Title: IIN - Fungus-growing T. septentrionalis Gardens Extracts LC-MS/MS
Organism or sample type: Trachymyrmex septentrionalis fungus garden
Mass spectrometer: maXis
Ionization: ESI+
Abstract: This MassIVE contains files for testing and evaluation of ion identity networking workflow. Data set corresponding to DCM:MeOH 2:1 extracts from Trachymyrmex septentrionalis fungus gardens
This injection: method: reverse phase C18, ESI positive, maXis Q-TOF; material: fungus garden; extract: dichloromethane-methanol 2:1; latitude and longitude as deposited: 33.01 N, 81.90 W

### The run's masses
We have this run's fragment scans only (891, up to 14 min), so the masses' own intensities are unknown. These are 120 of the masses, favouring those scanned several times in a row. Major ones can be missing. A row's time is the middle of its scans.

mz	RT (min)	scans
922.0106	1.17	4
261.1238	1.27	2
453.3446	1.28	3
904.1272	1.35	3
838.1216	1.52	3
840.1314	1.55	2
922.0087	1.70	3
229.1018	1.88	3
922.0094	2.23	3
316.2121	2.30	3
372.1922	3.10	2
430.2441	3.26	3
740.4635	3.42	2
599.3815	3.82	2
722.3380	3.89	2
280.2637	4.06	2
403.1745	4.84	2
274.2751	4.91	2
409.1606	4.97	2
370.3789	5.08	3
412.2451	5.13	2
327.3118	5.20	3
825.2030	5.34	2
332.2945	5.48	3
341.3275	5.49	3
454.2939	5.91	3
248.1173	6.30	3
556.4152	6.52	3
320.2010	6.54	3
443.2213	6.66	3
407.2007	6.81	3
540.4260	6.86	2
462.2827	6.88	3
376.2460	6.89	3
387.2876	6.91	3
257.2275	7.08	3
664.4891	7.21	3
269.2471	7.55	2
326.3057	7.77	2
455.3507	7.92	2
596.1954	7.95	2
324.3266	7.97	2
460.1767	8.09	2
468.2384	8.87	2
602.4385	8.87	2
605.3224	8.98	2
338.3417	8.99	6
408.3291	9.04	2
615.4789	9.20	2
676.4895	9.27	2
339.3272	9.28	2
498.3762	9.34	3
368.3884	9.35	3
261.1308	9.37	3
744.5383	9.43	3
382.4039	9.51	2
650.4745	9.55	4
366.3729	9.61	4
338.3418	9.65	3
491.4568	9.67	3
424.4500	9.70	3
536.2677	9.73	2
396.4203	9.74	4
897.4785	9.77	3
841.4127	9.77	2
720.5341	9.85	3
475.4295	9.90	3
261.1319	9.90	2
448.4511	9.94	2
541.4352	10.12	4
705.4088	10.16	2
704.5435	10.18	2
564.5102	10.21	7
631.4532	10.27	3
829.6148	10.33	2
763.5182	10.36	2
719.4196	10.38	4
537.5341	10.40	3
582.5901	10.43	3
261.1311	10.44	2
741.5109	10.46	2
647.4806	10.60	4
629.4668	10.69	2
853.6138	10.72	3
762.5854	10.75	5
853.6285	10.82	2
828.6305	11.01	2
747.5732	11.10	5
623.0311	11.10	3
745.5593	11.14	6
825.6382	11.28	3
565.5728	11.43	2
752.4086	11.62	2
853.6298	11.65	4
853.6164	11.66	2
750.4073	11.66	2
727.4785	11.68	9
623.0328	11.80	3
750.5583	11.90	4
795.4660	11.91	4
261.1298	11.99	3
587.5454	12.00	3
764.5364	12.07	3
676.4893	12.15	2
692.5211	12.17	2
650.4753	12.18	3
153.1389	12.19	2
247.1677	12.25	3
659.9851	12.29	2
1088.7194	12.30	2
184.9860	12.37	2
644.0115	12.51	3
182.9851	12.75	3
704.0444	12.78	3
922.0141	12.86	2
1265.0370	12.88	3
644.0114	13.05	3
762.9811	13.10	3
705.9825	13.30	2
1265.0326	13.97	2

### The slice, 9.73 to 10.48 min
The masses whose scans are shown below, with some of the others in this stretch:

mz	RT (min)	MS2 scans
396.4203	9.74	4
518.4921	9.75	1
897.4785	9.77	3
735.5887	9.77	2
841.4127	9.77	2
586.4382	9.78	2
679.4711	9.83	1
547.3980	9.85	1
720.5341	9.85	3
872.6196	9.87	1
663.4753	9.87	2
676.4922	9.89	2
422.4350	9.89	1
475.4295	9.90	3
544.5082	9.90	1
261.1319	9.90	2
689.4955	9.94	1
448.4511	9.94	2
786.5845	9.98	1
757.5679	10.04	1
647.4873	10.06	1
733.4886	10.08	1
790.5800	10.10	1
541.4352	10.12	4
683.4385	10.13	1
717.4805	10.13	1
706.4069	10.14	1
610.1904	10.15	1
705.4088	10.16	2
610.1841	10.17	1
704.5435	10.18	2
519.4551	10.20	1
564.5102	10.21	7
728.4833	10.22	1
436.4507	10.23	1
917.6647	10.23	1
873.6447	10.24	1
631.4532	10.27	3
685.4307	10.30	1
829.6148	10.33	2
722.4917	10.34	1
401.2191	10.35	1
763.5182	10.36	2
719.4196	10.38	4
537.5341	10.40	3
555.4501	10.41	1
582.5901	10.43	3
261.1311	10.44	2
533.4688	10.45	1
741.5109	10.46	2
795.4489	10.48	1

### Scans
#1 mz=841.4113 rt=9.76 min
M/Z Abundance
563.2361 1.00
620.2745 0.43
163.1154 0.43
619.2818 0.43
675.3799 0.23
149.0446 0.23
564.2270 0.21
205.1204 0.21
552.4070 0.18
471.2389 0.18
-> Ion formula probably C49H61O12+. This scan alone may not settle the call.

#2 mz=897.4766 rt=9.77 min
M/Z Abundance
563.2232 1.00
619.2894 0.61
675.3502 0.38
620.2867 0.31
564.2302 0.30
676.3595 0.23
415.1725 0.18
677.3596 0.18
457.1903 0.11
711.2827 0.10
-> Ion formula probably C53H69O12+. Confidence 0.57.
Annotated peaks: 563.2232 C32H35O9+ | 619.2894 C36H43O9+ | 675.3502 C40H51O9+ | 711.2827 C41H43O11+ loss of C12H26O
Possible structures for C53H68O12 [M+H]+ (probability): 0.14 CC(C)(C)c1cc(CCC(=O)OCC(COC(=O)CCc2ccc(O)cc2)(COC(=O)CCc2ccc(O)cc2)COC(=O)CCc2cc(C(C)(C)C)c(O)c(C(C)(C)C)c2)ccc1O (in silico) | 0.86 something else

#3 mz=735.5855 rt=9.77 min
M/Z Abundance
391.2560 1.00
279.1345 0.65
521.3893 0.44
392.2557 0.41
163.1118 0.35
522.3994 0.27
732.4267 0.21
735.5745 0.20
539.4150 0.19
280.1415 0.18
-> Ranked ion formulas (unconfirmed): C43H79N2O7+, score 0.18. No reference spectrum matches.

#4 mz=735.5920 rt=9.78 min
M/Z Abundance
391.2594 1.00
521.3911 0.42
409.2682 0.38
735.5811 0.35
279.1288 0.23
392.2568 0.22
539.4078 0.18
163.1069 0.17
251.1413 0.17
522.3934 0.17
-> Ion formula probably C43H79N2O7+. Confidence 0.59.
Annotated peaks: 163.1069 C6H15N2O3+ | 251.1413 C18H19O+ | 391.2594 C22H35N2O4+ | 392.2568 C26H34NO2+ | 409.2682 C22H37N2O5+ | 521.3911 C30H53N2O5+ | 539.4078 C30H55N2O6+ loss of C13H24O | 735.5811 precursor

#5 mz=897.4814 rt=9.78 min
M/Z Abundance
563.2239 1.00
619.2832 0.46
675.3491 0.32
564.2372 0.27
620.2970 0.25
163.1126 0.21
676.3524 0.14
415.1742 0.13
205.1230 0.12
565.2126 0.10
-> Ion formula probably C53H69O12+. Confidence 0.57.
Annotated peaks: 163.1126 C11H15O+ | 205.1230 C13H17O2+ | 415.1742 C23H27O7+ | 563.2239 C32H35O9+ | 675.3491 C40H51O9+
Possible structures for C53H68O12 [M+H]+ (probability): 0.14 CC(C)(C)c1cc(CCC(=O)OCC(COC(=O)CCc2ccc(O)cc2)(COC(=O)CCc2ccc(O)cc2)COC(=O)CCc2cc(C(C)(C)C)c(O)c(C(C)(C)C)c2)ccc1O (in silico) | 0.86 something else

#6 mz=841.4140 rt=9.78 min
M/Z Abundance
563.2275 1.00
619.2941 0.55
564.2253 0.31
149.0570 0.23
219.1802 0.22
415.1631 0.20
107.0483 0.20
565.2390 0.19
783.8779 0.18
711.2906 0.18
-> [M+H]+ of C49H60O12; best candidate, uncertain: CC(C)(C)c1cc(CCC(=O)OCC(COC(=O)CCc2ccc(O)cc2)(COC(=O)CCc2ccc(O)cc2)COC(=O)CCc2ccc(O)cc2)cc(C(C)(C)C)c1O. This scan alone may not settle the call. Confidence 0.59.
Annotated peaks: 107.0483 C7H7O+ | 415.1631 C19H27O10+ | 563.2275 C32H35O9+ | 565.2390 C32H37O9+ | 619.2941 C36H43O9+
Possible structures for C49H60O12 [M+H]+ (probability): 0.59 CC(C)(C)c1cc(CCC(=O)OCC(COC(=O)CCc2ccc(O)cc2)(COC(=O)CCc2ccc(O)cc2)COC(=O)CCc2ccc(O)cc2)cc(C(C)(C)C)c1O | 0.41 something else

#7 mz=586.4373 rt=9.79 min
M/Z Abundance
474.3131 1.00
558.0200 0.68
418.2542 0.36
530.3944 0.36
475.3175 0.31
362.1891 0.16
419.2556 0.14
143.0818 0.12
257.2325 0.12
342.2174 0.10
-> Ion formula probably C36H61NO3P+. This scan alone may not settle the call.

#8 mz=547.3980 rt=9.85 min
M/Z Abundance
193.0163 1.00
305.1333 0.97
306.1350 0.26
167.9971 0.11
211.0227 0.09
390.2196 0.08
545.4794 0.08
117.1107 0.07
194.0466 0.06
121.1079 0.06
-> Likely formula C33H54O6 ([M+H]+, ion C33H55O6+). Much of the strong signal is not assigned to this ion.

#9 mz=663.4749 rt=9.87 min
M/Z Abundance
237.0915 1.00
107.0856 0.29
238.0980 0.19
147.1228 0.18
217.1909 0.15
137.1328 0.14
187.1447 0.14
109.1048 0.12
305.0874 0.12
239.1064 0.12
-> Small ions: 147.1228 C5H15N4O+, 137.1328 C10H17+, 107.0856 C8H11+. No confident formula. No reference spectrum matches.

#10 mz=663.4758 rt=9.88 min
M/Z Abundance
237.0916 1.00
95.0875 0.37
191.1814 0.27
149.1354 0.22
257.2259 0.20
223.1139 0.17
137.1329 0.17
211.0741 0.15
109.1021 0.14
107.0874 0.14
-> Small ions: 137.1329 C10H17+, 109.1021 C8H13+. No confident formula. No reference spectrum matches.

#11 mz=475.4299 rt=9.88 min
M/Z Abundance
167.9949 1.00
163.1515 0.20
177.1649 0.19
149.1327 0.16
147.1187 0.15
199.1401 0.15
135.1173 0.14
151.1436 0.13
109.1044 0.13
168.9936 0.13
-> Small ions: 149.1327 C11H17+, 135.1173 C10H15+. No confident formula. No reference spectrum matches.

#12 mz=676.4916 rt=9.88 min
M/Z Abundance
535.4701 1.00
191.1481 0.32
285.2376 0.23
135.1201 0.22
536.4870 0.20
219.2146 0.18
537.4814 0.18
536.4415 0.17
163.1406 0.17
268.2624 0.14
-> PE 31:1, C36H70NO8P, [M+H]+; phosphatidylethanolamine by its class-specific fragments. Sum composition; the individual chains are not resolved.
Annotated peaks: 268.2624 C17H34NO+ | 535.4701 C34H63O4+ loss of C2H8NO4P | 536.4415 C29H63NO5P+ loss of C7H8O3

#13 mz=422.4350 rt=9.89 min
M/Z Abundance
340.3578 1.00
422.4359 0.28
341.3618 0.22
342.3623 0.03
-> [M+H]+ of C28H55NO; probably N-cyclohexyldocosanamide, CCCCCCCCCCCCCCCCCCCCCC(=O)NC1CCCCC1 or a near isomer. Confidence 0.74. Likely class: Fatty Acyls.
Annotated peaks: 340.3578 C22H46NO+ loss of C6H10 | 422.4359 precursor

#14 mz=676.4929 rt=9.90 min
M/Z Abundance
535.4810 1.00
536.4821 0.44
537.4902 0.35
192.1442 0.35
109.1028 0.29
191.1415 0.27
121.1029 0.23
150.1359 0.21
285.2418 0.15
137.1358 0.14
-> Likely formula C36H70NO8P ([M+H]+, ion C36H71NO8P+). Confidence 0.79. Likely class: Glycerophospholipids.
Annotated peaks: 191.1415 C13H19O+ | 285.2418 C17H33O3+ | 535.4810 C31H68O4P+ loss of C5H3NO4 | 537.4902 C34H65O4+ loss of C2H6NO4P

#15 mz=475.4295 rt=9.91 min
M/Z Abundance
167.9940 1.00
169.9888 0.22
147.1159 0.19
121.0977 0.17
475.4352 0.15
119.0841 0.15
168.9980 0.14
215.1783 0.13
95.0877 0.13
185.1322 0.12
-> No confident formula. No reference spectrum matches.

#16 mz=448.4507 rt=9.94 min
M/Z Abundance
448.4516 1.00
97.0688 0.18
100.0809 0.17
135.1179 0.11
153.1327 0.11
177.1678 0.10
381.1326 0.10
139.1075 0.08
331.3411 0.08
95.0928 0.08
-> Small ions: 135.1179 C10H15+. No confident formula. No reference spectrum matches.

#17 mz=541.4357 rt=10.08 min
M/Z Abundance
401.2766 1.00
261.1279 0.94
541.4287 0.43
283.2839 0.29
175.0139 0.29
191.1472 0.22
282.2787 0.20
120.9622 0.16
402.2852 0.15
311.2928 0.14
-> Ranked ion formulas (unconfirmed): C34H57N2O3+, score 0.17. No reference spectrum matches.

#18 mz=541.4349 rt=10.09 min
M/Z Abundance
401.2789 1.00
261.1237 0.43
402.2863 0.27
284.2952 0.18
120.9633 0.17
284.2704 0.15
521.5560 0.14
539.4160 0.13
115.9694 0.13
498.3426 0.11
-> Ion formula probably C30H63NaO4P+. Another ion of the same compound would help confirm this.

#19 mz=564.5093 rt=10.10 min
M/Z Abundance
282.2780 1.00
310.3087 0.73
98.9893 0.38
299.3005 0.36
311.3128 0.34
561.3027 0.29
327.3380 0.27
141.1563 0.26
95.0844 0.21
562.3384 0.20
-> Ion formula probably C32H71NO4P+. This scan alone may not settle the call.

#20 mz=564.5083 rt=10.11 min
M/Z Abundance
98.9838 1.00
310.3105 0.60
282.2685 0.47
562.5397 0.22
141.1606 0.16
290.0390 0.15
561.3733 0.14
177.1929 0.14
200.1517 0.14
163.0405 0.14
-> Ion formula probably C32H71NO4P+. This scan alone may not settle the call.

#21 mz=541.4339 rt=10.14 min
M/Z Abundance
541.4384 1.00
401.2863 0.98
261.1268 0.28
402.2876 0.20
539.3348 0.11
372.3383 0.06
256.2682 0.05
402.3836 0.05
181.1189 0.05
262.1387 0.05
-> Ion formula probably C30H63NaO4P+. Another ion of the same compound would help confirm this.

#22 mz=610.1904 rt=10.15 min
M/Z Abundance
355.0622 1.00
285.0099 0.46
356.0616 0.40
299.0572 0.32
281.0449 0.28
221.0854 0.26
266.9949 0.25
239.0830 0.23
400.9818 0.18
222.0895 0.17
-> Likely siloxane background ion. This scan alone may not settle the call. Confidence 0.91.

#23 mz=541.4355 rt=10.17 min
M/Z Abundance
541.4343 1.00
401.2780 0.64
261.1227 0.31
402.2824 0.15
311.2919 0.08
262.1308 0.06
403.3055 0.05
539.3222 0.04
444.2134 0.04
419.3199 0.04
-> Ion formula probably C30H63NaO4P+. Another ion of the same compound would help confirm this. Confidence 0.72.
Annotated peaks: 401.2780 C20H43NaO4P+ loss of C10H20 | 541.4343 precursor

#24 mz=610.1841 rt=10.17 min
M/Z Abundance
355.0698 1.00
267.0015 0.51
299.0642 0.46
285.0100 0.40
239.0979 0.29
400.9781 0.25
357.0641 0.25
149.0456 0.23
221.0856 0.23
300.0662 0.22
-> Likely siloxane background ion. This scan alone may not settle the call. Confidence 0.93.

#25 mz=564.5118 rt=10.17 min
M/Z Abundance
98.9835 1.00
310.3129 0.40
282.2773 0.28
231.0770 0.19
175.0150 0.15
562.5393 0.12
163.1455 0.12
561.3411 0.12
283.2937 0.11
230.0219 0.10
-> Ion formula probably C32H71NO4P+.

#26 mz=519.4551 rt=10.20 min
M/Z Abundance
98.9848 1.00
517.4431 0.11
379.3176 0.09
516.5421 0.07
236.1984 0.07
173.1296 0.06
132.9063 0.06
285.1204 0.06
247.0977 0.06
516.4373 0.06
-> Ion formula probably C30H64O4P+. This scan alone may not settle the call. Confidence 0.78.
Annotated peaks: 98.9848 H4O4P+
Possible structures for C30H63O4P [M+H]+ (probability): 0.15 tris-decyl phosphate, CCCCCCCCCCOP(=O)(OCCCCCCCCCC)OCCCCCCCCCC | 0.85 something else

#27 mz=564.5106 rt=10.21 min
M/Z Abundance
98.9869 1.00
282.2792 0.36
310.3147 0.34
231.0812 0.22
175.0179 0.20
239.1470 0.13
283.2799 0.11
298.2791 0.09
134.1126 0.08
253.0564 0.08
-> Ion formula probably C32H71NO4P+.

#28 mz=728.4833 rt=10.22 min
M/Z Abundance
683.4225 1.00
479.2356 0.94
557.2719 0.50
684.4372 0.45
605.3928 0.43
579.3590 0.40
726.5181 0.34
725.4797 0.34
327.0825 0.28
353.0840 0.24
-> Precursor loses C2H7N to 683.4225. No confident formula. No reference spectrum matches.

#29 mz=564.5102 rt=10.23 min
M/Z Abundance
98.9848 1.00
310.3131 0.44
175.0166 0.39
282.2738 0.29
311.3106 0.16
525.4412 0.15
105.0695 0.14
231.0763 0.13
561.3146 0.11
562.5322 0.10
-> Ion formula probably C32H71NO4P+.

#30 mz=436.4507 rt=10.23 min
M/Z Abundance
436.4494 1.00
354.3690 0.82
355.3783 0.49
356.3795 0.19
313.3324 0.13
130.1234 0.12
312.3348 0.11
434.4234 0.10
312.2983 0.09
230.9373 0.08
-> Ion formula probably C29H58NO+. This scan alone may not settle the call.

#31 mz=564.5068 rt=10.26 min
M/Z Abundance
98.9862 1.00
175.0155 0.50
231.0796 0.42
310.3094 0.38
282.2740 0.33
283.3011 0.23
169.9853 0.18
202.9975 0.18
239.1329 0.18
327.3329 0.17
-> Ion formula probably C32H71NO4P+. This scan alone may not settle the call.

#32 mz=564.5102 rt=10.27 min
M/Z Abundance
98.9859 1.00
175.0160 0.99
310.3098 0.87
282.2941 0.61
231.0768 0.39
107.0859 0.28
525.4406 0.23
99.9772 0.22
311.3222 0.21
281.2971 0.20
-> Ion formula probably C32H71NO4P+. This scan alone may not settle the call.

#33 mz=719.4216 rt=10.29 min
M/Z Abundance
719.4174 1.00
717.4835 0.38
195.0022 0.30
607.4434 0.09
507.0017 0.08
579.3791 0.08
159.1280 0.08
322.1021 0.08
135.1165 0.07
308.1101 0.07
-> Small ions: 135.1165 C10H15+. No confident formula. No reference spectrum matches.

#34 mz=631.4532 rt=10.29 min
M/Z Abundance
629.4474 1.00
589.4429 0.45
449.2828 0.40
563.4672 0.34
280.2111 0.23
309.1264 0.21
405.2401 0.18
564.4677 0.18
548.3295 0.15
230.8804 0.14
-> Precursor loses C2H2O to 589.4429. No confident formula. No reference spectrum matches.

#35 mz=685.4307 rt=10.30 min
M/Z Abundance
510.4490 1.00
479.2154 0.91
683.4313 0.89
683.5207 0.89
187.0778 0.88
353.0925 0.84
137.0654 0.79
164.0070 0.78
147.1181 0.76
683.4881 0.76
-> Ion formula probably C42H63NaO4P+. Another ion of the same compound would help confirm this.

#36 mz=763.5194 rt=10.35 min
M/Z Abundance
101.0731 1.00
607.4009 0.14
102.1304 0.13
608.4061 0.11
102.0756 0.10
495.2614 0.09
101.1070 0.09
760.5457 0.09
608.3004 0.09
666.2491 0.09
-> Small ions: 101.1070 C5H13N2+. No confident formula. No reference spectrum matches.

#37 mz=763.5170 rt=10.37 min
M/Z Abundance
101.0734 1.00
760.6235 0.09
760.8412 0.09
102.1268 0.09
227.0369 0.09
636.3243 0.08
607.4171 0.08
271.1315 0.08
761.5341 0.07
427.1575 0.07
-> Small ions: 102.1268 C6H16N+. No confident formula. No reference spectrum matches.

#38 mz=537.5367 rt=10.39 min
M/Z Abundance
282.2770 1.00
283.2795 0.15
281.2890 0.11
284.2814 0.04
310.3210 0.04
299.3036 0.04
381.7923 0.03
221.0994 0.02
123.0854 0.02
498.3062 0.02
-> [M+H]+ of C34H68N2O2; a weak lead is N-[2-(hexadecanoylamino)ethyl]hexadecanamide, CCCCCCCCCCCCCCCC(=O)NCCNC(=O)CCCCCCCCCCCCCCC or something close to it. This scan alone may not settle the call. Confidence 0.70.
Annotated peaks: 282.2770 C18H36NO+ | 299.3036 C18H39N2O+

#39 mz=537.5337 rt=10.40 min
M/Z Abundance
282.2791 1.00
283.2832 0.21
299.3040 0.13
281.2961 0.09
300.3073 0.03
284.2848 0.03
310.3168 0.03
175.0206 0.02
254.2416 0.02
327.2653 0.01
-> [M+H]+ of C34H68N2O2; a weak lead is N-[2-(hexadecanoylamino)ethyl]hexadecanamide, CCCCCCCCCCCCCCCC(=O)NCCNC(=O)CCCCCCCCCCCCCCC or something close to it. Confidence 0.68.
Annotated peaks: 281.2961 C18H37N2+ | 282.2791 C18H36NO+ | 299.3040 C18H39N2O+

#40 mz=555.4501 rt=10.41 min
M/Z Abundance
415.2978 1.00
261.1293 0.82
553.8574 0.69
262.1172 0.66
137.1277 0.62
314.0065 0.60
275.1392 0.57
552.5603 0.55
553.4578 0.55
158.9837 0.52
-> Ion formula probably C31H65NaO4P+. This scan alone may not settle the call.

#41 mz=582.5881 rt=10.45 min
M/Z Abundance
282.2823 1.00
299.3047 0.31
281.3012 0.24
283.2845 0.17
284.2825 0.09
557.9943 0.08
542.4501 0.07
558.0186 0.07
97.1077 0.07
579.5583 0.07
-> Ion formula probably C36H76N3O2+. This scan alone may not settle the call. Much of the strong signal is not assigned to this ion.

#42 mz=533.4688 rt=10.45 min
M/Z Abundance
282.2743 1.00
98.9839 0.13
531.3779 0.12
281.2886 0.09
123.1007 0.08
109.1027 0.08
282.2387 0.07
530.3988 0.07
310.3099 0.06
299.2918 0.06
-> Ion formula probably C31H66O4P+. Another ion of the same compound would help confirm this. Much of the strong signal is not assigned to this ion.

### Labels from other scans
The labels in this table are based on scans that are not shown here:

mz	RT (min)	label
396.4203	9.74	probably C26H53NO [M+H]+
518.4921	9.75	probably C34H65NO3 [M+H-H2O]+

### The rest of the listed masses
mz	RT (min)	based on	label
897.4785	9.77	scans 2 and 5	tentatively C53H69O12+
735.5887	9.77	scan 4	tentatively C43H79N2O7+
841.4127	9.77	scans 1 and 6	tentatively CC(C)(C)c1cc(CCC(=O)OCC(COC(=O)CCc2ccc(O)cc2)(COC(=O)CCc2ccc(O)cc2)COC(=O)CCc2ccc(O)cc2)cc(C(C)(C)C)c1O, C49H60O12 [M+H]+, usually a lab contaminant
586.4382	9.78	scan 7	tentatively C36H61NO3P+
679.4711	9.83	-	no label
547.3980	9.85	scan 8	probably C33H54O6 [M+H]+ (the spectrum may be mixed)
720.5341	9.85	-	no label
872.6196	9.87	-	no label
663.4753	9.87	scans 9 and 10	no label
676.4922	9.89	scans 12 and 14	PE 31:1, C36H70NO8P [M+H]+
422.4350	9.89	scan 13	likely N-cyclohexyldocosanamide or an isomer, C28H55NO [M+H]+, usually a lab contaminant
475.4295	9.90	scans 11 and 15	no label
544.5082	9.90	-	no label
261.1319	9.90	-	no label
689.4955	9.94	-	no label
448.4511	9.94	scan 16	no label
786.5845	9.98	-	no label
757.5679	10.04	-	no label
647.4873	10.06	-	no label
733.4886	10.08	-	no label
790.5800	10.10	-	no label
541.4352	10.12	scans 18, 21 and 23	tentatively C30H63NaO4P+
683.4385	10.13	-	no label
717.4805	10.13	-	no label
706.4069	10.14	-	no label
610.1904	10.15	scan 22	probably a siloxane background ion
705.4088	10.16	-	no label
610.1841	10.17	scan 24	probably a siloxane background ion
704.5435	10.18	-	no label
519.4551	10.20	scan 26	tentatively C30H64O4P+
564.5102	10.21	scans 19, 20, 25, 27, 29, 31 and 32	tentatively C32H71NO4P+
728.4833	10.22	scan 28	no label
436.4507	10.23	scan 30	tentatively C29H58NO+
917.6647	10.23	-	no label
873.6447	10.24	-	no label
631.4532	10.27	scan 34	no label
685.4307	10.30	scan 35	tentatively C42H63NaO4P+
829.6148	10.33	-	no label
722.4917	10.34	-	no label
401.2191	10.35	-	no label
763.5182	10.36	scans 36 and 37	no label
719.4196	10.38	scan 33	no label
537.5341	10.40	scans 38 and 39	tentatively N-[2-(hexadecanoylamino)ethyl]hexadecanamide or an isomer, C34H68N2O2 [M+H]+, usually a lab contaminant
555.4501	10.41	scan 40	tentatively C31H65NaO4P+
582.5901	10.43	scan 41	tentatively C36H76N3O2+ (the spectrum may be mixed)
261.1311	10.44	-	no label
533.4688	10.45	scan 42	tentatively C31H66O4P+ (the spectrum may be mixed)
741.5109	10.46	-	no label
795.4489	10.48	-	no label